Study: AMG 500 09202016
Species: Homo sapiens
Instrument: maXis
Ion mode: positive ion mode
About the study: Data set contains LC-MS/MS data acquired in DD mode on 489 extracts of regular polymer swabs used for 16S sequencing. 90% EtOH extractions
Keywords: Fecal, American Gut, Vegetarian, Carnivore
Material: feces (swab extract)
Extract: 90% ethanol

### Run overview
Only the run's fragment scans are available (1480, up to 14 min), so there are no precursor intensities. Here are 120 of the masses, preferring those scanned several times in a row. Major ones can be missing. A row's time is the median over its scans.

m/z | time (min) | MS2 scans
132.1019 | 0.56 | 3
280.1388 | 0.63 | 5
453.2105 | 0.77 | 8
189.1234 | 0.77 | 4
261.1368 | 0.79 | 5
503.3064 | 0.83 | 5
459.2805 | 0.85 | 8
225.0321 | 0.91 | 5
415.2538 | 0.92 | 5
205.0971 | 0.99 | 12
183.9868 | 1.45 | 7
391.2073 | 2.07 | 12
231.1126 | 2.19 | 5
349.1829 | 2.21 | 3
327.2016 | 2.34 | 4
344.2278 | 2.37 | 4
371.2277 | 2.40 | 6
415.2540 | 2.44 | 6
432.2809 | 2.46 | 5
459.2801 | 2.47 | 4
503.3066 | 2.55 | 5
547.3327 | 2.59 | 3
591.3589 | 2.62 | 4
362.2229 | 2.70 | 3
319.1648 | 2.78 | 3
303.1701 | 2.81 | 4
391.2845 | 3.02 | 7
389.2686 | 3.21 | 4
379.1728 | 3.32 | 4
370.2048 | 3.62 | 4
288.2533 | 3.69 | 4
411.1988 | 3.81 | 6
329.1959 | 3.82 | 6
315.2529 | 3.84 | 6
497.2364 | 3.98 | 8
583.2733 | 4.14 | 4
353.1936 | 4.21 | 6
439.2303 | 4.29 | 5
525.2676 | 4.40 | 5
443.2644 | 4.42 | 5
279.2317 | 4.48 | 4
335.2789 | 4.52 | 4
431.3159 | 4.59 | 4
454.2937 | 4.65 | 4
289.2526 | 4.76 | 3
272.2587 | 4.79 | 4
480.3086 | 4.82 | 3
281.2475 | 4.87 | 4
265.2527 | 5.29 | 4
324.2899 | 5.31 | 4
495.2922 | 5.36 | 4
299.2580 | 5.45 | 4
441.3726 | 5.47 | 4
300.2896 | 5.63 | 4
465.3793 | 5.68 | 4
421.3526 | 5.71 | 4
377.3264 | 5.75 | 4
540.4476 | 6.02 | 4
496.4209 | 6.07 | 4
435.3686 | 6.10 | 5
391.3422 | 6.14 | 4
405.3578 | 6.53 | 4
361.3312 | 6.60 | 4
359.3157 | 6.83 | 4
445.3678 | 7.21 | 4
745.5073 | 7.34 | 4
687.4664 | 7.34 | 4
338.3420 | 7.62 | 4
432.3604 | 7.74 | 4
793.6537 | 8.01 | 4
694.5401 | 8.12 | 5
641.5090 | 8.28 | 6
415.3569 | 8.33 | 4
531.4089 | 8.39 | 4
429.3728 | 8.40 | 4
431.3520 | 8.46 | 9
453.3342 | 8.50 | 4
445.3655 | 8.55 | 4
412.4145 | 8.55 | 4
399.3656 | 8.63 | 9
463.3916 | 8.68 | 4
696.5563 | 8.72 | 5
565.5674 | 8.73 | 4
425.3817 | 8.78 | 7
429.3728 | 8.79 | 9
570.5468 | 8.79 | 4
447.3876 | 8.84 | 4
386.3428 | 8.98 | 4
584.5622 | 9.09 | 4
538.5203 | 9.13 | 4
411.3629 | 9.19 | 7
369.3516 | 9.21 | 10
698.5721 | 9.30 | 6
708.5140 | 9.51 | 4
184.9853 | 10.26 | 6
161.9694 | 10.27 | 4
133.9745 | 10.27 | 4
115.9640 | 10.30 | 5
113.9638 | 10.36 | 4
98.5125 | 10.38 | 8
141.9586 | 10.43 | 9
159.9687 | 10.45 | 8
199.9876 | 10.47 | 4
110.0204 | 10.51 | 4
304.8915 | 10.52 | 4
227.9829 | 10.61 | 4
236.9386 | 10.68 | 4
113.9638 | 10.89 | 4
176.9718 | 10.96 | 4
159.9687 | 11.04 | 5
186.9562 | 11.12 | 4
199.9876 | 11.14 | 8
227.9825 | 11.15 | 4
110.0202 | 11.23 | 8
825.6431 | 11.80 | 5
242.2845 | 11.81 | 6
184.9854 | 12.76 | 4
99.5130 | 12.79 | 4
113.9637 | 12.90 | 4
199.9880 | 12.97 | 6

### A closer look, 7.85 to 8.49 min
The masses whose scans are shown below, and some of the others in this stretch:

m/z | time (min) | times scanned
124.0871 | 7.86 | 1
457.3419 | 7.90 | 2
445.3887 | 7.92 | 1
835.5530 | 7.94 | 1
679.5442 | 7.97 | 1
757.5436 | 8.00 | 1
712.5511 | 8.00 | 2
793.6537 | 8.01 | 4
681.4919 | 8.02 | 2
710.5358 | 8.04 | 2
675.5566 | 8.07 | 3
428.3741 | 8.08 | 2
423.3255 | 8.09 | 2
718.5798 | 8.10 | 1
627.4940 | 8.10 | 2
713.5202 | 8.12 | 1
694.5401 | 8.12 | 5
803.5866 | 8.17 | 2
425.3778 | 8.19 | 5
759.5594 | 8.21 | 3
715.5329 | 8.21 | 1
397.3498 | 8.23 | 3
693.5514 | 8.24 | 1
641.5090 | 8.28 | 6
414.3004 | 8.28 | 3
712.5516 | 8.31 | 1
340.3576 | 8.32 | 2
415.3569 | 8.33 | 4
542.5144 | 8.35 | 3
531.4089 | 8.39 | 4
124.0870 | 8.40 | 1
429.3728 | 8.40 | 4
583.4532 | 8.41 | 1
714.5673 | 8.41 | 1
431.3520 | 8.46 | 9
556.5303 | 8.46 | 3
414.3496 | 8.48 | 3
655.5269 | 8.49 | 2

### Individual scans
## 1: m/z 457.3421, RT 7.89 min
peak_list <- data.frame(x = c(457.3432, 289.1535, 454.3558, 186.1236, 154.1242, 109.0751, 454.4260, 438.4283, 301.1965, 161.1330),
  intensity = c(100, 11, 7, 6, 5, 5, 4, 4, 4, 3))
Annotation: Best ion formula, uncertain: C24H51NaO4P+. Another ion of the same compound would help confirm this.

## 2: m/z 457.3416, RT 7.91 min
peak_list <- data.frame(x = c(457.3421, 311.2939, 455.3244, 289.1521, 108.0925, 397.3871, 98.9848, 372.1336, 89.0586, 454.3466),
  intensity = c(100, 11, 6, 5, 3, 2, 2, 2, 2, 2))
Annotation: Best ion formula, uncertain: C24H51NaO4P+. Another ion of the same compound would help confirm this.

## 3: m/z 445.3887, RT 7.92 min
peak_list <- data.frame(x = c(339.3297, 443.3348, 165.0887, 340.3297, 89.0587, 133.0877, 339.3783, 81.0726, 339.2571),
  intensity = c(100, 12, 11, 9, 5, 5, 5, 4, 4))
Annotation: Best ion formula, uncertain: C26H53O5+. The call may need more than this one scan. Much of the strong signal is not assigned to this ion.

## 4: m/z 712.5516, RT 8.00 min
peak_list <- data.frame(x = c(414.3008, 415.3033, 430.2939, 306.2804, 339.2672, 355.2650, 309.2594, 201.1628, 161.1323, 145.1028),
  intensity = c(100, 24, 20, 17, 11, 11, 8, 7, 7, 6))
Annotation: Likely formula C44H73NO6 ([M+H]+, ion C44H74NO6+). Confidence 0.79.
Peak formulas, by exact mass:
  414.3008 = C26H40NO3+
  161.1323 = C12H17+
Chance of each structure for C44H73NO6 [M+H]+:
  CCCCCC=CCC=CCCCCCCCC(=O)OC1CCC2(C)C(CCC3C2CC(O)C2(C)C(C(C)CCC(=O)NCC(=O)O)CCC32)C1: 0.39
  other: 0.61

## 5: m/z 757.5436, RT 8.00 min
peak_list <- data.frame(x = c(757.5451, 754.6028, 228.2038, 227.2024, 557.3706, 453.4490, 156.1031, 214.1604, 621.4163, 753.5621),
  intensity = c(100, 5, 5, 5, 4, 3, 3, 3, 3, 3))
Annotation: Best ion formula, uncertain: C40H78NaO11+. Another ion of the same compound would help confirm this.

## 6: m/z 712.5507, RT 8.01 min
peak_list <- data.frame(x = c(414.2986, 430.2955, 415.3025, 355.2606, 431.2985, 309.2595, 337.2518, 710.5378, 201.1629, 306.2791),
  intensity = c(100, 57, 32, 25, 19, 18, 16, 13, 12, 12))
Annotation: Tentatively CCCCCC=CCC=CCCCCCCCC(=O)OC1CCC2(C)C(CCC3C2CC(O)C2(C)C(C(C)CCC(=O)NCC(=O)O)CCC32)C1 or a related isomer (C44H73NO6, [M+H]+). Confidence 0.51. Likely class: Steroids and steroid derivatives.
Peak formulas, by exact mass:
  430.2955 = C26H40NO4+
  306.2791 = C20H36NO+
Chance of each structure for C44H73NO6 [M+H]+:
  CCCCCC=CCC=CCCCCCCCC(=O)OC1CCC2(C)C(CCC3C2CC(O)C2(C)C(C(C)CCC(=O)NCC(=O)O)CCC32)C1: 0.39
  CCCCCC=CCC=CCCCCCCCC(=O)OC1CCC2(C)C(C1)CC(O)C1C2CCC2(C)C(C(C)CCC(=O)NCC(=O)O)CCC12 (in silico): 0.03
  other: 0.58

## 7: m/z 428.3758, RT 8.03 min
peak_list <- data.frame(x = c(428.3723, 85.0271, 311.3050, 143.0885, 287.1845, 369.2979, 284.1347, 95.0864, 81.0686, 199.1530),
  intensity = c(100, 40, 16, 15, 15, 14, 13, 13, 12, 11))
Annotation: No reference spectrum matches. No confident formula.

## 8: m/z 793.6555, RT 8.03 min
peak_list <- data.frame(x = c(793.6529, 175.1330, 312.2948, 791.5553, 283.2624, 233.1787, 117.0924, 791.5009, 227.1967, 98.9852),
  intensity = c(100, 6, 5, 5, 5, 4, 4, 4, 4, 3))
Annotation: Best ion formula, uncertain: C48H89O8+.

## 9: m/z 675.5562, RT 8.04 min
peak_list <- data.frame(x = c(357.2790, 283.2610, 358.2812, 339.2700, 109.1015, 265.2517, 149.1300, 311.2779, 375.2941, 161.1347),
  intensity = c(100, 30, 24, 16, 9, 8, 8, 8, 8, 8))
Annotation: Likely formula C42H74O6 ([M+H]+, ion C42H75O6+). Confidence 0.86. Likely class: Steroids and steroid derivatives.
Peak formulas, by exact mass:
  357.2790 = C24H37O2+
  109.1015 = C8H13+
Chance of each structure for C42H74O6 [M+H]+:
  CCCCCCC(O)CCCCCCCCCCC(=O)OC1CCC2(C)C(CCC3C2CC(O)C2(C)C(C(C)CCC(=O)O)CCC32)C1 (in silico): 0.08
  CCCCCCC(O)CCCCCCCCCCC(=O)OC1CCC2(C)C(C1)CC(O)C1C2CCC2(C)C(C(C)CCC(=O)O)CCC12 (in silico): 0.06
  other: 0.86

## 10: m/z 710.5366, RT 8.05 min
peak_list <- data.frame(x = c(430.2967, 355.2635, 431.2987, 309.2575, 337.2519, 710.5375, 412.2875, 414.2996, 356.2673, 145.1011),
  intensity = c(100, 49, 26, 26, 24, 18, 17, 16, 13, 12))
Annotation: Likely formula C44H71NO6 ([M+H]+, ion C44H72NO6+). Confidence 0.91. Likely class: Steroids and steroid derivatives.
Peak formulas, by exact mass:
  710.5375 = precursor
  430.2967 = C26H40NO4+
  414.2996 = C26H40NO3+
  355.2635 = C24H35O2+
  337.2519 = C24H33O+
  309.2575 = C23H33+
  145.1011 = C11H13+
Chance of each structure for C44H71NO6 [M+H]+:
  CCCCCC=CCC=CCCCCCCCC(=O)OC1CCC2(C)C(CCC3C2CC(=O)C2(C)C(C(C)CCC(=O)NCC(=O)O)CCC32)C1 (in silico): 0.16
  other: 0.84

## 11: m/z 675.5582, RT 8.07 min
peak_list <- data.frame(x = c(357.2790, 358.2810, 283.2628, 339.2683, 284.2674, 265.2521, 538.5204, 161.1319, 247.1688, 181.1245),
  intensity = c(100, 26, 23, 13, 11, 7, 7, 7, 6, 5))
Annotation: Likely formula C42H74O6 ([M+H]+, ion C42H75O6+). Confidence 0.86. Likely class: Steroids and steroid derivatives.
Peak formulas, by exact mass:
  357.2790 = C24H37O2+
  339.2683 = C24H35O+
  283.2628 = C18H35O2+
  265.2521 = C18H33O+
  247.1688 = C16H23O2+
  161.1319 = C12H17+
Chance of each structure for C42H74O6 [M+H]+:
  CCCCCCC(O)CCCCCCCCCCC(=O)OC1CCC2(C)C(CCC3C2CC(O)C2(C)C(C(C)CCC(=O)O)CCC32)C1 (in silico): 0.08
  CCCCCCC(O)CCCCCCCCCCC(=O)OC1CCC2(C)C(C1)CC(O)C1C2CCC2(C)C(C(C)CCC(=O)O)CCC12 (in silico): 0.06
  other: 0.86

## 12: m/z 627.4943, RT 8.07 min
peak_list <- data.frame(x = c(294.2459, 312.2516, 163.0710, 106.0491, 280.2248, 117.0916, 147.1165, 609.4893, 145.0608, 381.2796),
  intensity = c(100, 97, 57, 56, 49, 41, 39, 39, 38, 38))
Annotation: Best ion formula, uncertain: C35H67N2O7+. A better scan would help confirm this.

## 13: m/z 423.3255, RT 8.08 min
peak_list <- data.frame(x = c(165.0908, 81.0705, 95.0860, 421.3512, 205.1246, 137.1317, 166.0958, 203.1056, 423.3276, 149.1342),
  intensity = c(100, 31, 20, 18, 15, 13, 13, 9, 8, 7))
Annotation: The ion is C29H43O2+. A better scan would help confirm this. Confidence 0.97.
Peak formulas, by exact mass:
  423.3276 = precursor
  165.0908 = C10H13O2+
  137.1317 = C10H17+
  95.0860 = C7H11+
  81.0705 = C6H9+

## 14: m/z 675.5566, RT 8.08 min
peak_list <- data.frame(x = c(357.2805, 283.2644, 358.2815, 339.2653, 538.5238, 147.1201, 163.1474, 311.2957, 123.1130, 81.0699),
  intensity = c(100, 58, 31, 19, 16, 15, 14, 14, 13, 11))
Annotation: Best ion formula, uncertain: C42H75O6+. A better scan would help confirm this.

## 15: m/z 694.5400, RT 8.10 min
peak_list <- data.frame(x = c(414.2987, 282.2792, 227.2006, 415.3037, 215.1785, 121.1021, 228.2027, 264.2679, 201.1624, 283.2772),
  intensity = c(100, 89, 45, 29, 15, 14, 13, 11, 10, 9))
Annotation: Best ion formula, uncertain: C44H72NO5+. Confidence 0.87. Likely class: Steroids and steroid derivatives.
Peak formulas, by exact mass:
  282.2792 = C18H36NO+
  264.2679 = C18H34N+
  227.2006 = C14H27O2+
  121.1021 = C9H13+

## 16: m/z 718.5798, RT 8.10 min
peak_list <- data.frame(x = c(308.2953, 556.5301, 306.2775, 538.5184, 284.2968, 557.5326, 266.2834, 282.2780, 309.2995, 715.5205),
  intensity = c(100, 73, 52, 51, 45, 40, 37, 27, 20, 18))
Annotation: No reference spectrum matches. No confident formula. Mass differences fit C6H12O6 to 538.5184.

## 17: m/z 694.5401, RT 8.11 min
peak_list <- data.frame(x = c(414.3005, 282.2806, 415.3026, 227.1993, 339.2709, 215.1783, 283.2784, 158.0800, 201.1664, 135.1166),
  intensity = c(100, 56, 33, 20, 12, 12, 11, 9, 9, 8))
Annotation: Tentatively CCCCCC=CCC=CCCCCCCCC(=O)OC1CCC2(C)C(CCC3C2CC(O)C2(C)C(C(C)CCC(=O)NCC(=O)O)CCC32)C1 or a related isomer (C44H73NO6, [M+H-H2O]+).

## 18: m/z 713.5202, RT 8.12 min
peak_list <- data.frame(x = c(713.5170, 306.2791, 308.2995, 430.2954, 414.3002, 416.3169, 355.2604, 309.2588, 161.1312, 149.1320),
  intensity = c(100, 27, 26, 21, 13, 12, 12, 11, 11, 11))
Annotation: Best ion formula, uncertain: C38H74NaO10+. Another ion of the same compound would help confirm this.

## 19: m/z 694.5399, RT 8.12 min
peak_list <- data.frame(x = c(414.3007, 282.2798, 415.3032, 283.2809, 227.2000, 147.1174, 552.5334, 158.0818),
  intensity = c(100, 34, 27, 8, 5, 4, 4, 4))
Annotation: Tentatively CCCCCC=CCC=CCCCCCCCC(=O)OC1CCC2(C)C(CCC3C2CC(O)C2(C)C(C(C)CCC(=O)NCC(=O)O)CCC32)C1 or a related isomer (C44H73NO6, [M+H-H2O]+). Confidence 0.53.
Peak formulas, by exact mass:
  414.3007 = C26H40NO3+
  282.2798 = C18H36NO+
  227.2000 = C14H27O2+
  158.0818 = C7H12NO3+
  147.1174 = C11H15+

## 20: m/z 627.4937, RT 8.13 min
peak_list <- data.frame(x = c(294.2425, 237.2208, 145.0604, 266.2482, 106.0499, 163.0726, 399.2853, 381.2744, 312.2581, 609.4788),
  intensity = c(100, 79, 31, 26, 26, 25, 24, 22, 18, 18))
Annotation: [M+H]+ of C35H66N2O7; probably NAGlySer 14:0/16:0, CCCCCCCCCCCCCC(=O)OC(CCCCCCCC)CCCCCCC(=O)NCC(=O)NC(CO)C(=O)O or a near isomer. Confidence 0.74. Likely class: Carboxylic acids and derivatives.
Peak formulas, by exact mass:
  399.2853 = C21H39N2O5+
  381.2744 = C21H37N2O4+
  294.2425 = C18H32NO2+
  266.2482 = C17H32NO+
  237.2208 = C16H29O+
  145.0604 = C5H9N2O3+
  106.0499 = C3H8NO3+
Chance of each structure for C35H66N2O7 [M+H]+:
  NAGlySer 14:0/16:0, CCCCCCCCCCCCCC(=O)OC(CCCCCCCC)CCCCCCC(=O)NCC(=O)NC(CO)C(=O)O: 0.44
  CCCCCCCCCCCCCCCCCCCC(=O)OC(CCC)CCCCCC(=O)NCC(=O)NC(CO)C(=O)O: 0.06
  CCCCCCCCCCCCCCCCCC(=O)OC(CCCCC)CCCCCC(=O)NCC(=O)NC(CO)C(=O)O: 0.05
  CCCCCCCCCCCCCCCCCCC(=O)OC(CCCC)CCCCCC(=O)NCC(=O)NC(CO)C(=O)O: 0.04
  CCCCCCCCCCCC(CCCCCCCC(=O)NCC(=O)NC(CO)C(=O)O)OC(=O)CCCCCCCCC: 0.04
  other: 0.37

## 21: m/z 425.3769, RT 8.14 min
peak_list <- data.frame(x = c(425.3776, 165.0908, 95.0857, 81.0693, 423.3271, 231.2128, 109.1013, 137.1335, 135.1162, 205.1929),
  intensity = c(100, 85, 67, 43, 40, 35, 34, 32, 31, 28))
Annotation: The ion is C30H49O+. Confidence 1.00. Likely class: Prenol lipids.
Peak formulas, by exact mass:
  425.3776 = precursor
  137.1335 = C10H17+
  135.1162 = C10H15+
  109.1013 = C8H13+
  95.0857 = C7H11+
  81.0693 = C6H9+

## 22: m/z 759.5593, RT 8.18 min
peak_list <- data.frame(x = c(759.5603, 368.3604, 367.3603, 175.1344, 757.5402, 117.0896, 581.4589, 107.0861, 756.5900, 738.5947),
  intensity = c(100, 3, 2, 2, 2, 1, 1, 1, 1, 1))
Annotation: Best ion formula, uncertain: C40H80NaO11+. Another ion of the same compound would help confirm this.

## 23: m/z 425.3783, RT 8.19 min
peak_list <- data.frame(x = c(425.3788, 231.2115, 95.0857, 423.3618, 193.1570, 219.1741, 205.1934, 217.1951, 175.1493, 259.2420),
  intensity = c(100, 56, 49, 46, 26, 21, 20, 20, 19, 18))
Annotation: The ion is C30H49O+. Confidence 1.00. Likely class: Prenol lipids.
Peak formulas, by exact mass:
  425.3788 = precursor
  259.2420 = C19H31+
  231.2115 = C17H27+
  219.1741 = C15H23O+
  217.1951 = C16H25+
  175.1493 = C13H19+
  95.0857 = C7H11+

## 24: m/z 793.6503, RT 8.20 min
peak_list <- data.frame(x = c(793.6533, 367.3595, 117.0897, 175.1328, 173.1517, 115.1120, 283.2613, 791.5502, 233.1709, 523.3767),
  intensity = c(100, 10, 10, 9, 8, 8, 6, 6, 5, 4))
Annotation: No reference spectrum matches. No confident formula. By mass alone: 115.1120 C7H15O+.

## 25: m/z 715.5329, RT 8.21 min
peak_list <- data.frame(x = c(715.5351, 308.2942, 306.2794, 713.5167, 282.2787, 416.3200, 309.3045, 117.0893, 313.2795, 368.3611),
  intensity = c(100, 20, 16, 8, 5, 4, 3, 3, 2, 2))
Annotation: Best ion formula, uncertain: C38H76NaO10+. Another ion of the same compound would help confirm this.

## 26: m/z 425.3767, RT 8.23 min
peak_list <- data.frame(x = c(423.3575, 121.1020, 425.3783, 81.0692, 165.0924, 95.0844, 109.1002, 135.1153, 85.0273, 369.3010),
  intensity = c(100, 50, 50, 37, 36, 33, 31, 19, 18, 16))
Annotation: Best ion formula, uncertain: C30H49O+. A better scan would help confirm this. Much of the strong signal is not assigned to this ion.

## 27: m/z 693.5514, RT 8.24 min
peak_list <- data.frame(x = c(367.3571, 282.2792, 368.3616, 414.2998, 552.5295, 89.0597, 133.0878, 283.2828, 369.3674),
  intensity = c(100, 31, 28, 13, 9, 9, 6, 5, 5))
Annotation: Tentatively CCCCCCCCCCCCCCCCCCCCCC(=O)OCCOCCOCCOCCOCCOCCOCCOCCO or a related isomer (C38H76O10, [M+H]+). A better scan would help confirm this. Confidence 0.61.
Peak formulas, by exact mass:
  367.3571 = C24H47O2+

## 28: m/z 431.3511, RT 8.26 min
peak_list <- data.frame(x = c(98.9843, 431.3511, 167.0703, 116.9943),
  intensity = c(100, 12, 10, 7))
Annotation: Best ion formula, uncertain: C28H47O3+. A better scan would help confirm this. Much of the strong signal is not assigned to this ion.

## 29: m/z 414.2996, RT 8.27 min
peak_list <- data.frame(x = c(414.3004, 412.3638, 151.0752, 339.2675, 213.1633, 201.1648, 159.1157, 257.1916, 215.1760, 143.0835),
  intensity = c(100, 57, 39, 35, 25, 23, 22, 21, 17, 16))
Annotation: The ion is C26H40NO3+. A better scan would help confirm this.

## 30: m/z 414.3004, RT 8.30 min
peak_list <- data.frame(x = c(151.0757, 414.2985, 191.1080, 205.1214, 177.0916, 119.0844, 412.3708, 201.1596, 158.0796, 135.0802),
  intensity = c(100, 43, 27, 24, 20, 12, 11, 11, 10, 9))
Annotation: The ion is C26H40NO3+. May be an in-source fragment. Confidence 0.92.
Peak formulas, by exact mass:
  414.2985 = precursor
  177.0916 = C11H13O2+
  151.0757 = C9H11O2+
  135.0802 = C9H11O+

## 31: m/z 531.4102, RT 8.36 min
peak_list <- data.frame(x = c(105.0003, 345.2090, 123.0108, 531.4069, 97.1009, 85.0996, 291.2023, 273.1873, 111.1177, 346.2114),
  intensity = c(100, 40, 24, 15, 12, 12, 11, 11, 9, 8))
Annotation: Likely formula C30H58O5S ([M+H]+, ion C30H59O5S+). Confidence 0.98. Likely class: Carboxylic acids and derivatives.
Peak formulas, by exact mass:
  531.4069 = precursor
  345.2090 = C18H33O4S+
  123.0108 = C3H7O3S+
  111.1177 = C8H15+
  105.0003 = C3H5O2S+
  97.1009 = C7H13+
Chance of each structure for C30H58O5S [M+H]+:
  Didodecyl 3,3'-sulphinylbispropionate, CCCCCCCCCCCCOC(=O)CC[S+]([O-])CCC(=O)OCCCCCCCCCCCC: 0.21
  CCCCCCCCCCCCOC(=O)CCSCCC(=O)OCCCCCCC(O)CCCCC: 0.12
  other: 0.67

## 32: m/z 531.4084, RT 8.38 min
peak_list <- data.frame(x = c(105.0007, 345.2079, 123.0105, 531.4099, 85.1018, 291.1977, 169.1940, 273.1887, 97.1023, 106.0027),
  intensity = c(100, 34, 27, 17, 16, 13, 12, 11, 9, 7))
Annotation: C30H58O5S, [M+H]+, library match (level 2). SMILES CCCCCCCCCCCCOC(=O)CCSCCC(=O)OCCCCCCC(O)CCCCC Branching and double-bond position are not determined by this spectrum.
Peak formulas, by exact mass:
  531.4099 = precursor
  273.1887 = C15H29O2S+
  123.0105 = C3H7O3S+
  105.0007 = C3H5O2S+
  97.1023 = C7H13+
  85.1018 = C6H13+

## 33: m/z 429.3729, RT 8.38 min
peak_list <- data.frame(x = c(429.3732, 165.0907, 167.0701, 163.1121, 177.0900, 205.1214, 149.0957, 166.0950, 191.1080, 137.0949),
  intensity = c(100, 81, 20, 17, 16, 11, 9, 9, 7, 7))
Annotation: The ion is C29H49O2+. Confidence 0.99.
Peak formulas, by exact mass:
  429.3732 = precursor
  165.0907 = C10H13O2+
  163.1121 = C11H15O+
  149.0957 = C10H13O+

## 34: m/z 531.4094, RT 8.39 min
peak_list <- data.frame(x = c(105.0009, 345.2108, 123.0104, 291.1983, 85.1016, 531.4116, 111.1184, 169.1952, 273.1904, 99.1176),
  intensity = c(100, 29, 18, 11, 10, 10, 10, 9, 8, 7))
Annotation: Likely formula C30H58O5S ([M+H]+, ion C30H59O5S+). Confidence 0.98.
Peak formulas, by exact mass:
  531.4116 = precursor
  345.2108 = C18H33O4S+
  291.1983 = C15H31O3S+
  169.1952 = C12H25+
  123.0104 = C3H7O3S+
  105.0009 = C3H5O2S+
  99.1176 = C7H15+
  85.1016 = C6H13+
Chance of each structure for C30H58O5S [M+H]+:
  Didodecyl 3,3'-sulphinylbispropionate, CCCCCCCCCCCCOC(=O)CC[S+]([O-])CCC(=O)OCCCCCCCCCCCC: 0.21
  CCCCCCCCCCCCOC(=O)CCSCCC(=O)OCCCCCCC(O)CCCCC: 0.12
  other: 0.67

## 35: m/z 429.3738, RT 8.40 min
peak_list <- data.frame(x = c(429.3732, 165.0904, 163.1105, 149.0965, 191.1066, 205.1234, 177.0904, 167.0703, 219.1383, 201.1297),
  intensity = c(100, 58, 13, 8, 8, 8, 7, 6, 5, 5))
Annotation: The ion is C29H49O2+. Confidence 0.99.
Peak formulas, by exact mass:
  429.3732 = precursor
  219.1383 = C14H19O2+
  205.1234 = C13H17O2+
  191.1066 = C12H15O2+
  177.0904 = C11H13O2+
  165.0904 = C10H13O2+
  149.0965 = C10H13O+
Chance of each structure:
  Cc1c(C)c2c(c(C)c1O)C=CC(C)(CCCC(C)CCCC(C)CCCC(C)C)O2 as [M+H]+: 0.12
  Tocopherylquinone, CC1=C(C)C(=O)C(CCC(C)(O)CCCC(C)CCCC(C)CCCC(C)C)=C(C)C1=O as [M+H-H2O]+: 0.09
  Cc1c(C)c2c(c(C)c1O)CCC(C)(CCCC(C)CCCC(C)CCCC(C)(C)O)O2 as [M+H-H2O]+: 0.04
  13-hydroxy-alpha-tocopherol, Cc1c(C)c2c(c(C)c1O)CCC(C)(CCCC(C)CCCC(C)CCCC(C)CO)O2 as [M+H-H2O]+: 0.03
  other: 0.72

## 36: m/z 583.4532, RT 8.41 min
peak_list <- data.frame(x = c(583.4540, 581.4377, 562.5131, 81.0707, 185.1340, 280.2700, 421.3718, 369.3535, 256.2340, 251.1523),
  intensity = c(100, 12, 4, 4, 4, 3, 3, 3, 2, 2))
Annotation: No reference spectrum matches. No confident formula.

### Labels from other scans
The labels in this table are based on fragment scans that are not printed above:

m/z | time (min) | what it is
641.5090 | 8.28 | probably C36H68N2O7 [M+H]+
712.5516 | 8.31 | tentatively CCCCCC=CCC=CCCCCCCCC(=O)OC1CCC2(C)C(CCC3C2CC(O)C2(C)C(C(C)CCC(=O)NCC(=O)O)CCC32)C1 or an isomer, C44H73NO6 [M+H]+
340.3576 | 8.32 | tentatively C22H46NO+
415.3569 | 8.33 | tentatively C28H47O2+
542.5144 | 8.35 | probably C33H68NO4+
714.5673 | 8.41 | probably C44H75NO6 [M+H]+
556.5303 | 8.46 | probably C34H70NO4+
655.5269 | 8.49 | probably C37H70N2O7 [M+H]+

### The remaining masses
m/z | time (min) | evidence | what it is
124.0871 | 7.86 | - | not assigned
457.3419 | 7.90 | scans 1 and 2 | tentatively C24H51NaO4P+
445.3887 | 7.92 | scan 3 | tentatively C26H53O5+ (the spectrum may be mixed)
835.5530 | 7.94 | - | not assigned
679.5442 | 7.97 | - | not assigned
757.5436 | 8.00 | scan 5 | tentatively C40H78NaO11+
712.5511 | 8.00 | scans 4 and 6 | tentatively CCCCCC=CCC=CCCCCCCCC(=O)OC1CCC2(C)C(CCC3C2CC(O)C2(C)C(C(C)CCC(=O)NCC(=O)O)CCC32)C1 or an isomer, C44H73NO6 [M+H]+
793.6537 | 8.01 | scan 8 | tentatively C48H89O8+
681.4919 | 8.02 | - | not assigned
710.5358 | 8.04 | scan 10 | probably C44H71NO6 [M+H]+
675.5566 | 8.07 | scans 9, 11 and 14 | probably C42H74O6 [M+H]+
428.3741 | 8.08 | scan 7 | not assigned
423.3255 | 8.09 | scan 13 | probably C29H43O2+
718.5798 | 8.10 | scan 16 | not assigned
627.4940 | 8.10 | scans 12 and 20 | likely NAGlySer 14:0/16:0 or an isomer, C35H66N2O7 [M+H]+
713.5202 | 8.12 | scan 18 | tentatively C38H74NaO10+
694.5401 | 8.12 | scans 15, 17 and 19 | tentatively CCCCCC=CCC=CCCCCCCCC(=O)OC1CCC2(C)C(CCC3C2CC(O)C2(C)C(C(C)CCC(=O)NCC(=O)O)CCC32)C1 or an isomer, C44H73NO6 [M+H-H2O]+
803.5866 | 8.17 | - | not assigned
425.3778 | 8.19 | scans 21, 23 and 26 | C30H49O+
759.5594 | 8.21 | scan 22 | tentatively C40H80NaO11+
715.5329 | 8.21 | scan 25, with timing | probably [M+Na]+ of the molecule that gives 693.5514 (C38H76O10), usually a lab contaminant
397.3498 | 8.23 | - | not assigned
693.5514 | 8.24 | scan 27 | tentatively CCCCCCCCCCCCCCCCCCCCCC(=O)OCCOCCOCCOCCOCCOCCOCCOCCO or an isomer, C38H76O10 [M+H]+, usually a lab contaminant
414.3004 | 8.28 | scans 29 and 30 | probably C26H40NO3+
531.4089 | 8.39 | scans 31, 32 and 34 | putatively CCCCCCCCCCCCOC(=O)CCSCCC(=O)OCCCCCCC(O)CCCCC or an isomer, C30H58O5S [M+H]+, usually a lab contaminant
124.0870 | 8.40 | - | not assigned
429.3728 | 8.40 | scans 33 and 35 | C29H49O2+
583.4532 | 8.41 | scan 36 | not assigned
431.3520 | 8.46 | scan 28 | tentatively C28H47O3+ (the spectrum may be mixed)
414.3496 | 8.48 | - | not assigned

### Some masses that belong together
- At 8.24 min, 2 masses probably come from one molecule, tentatively CCCCCCCCCCCCCCCCCCCCCC(=O)OCCOCCOCCOCCOCCOCCOCCOCCO or an isomer (C38H76O10), usually a lab contaminant: 693.5514 [M+H]+ and 715.5329 [M+Na]+.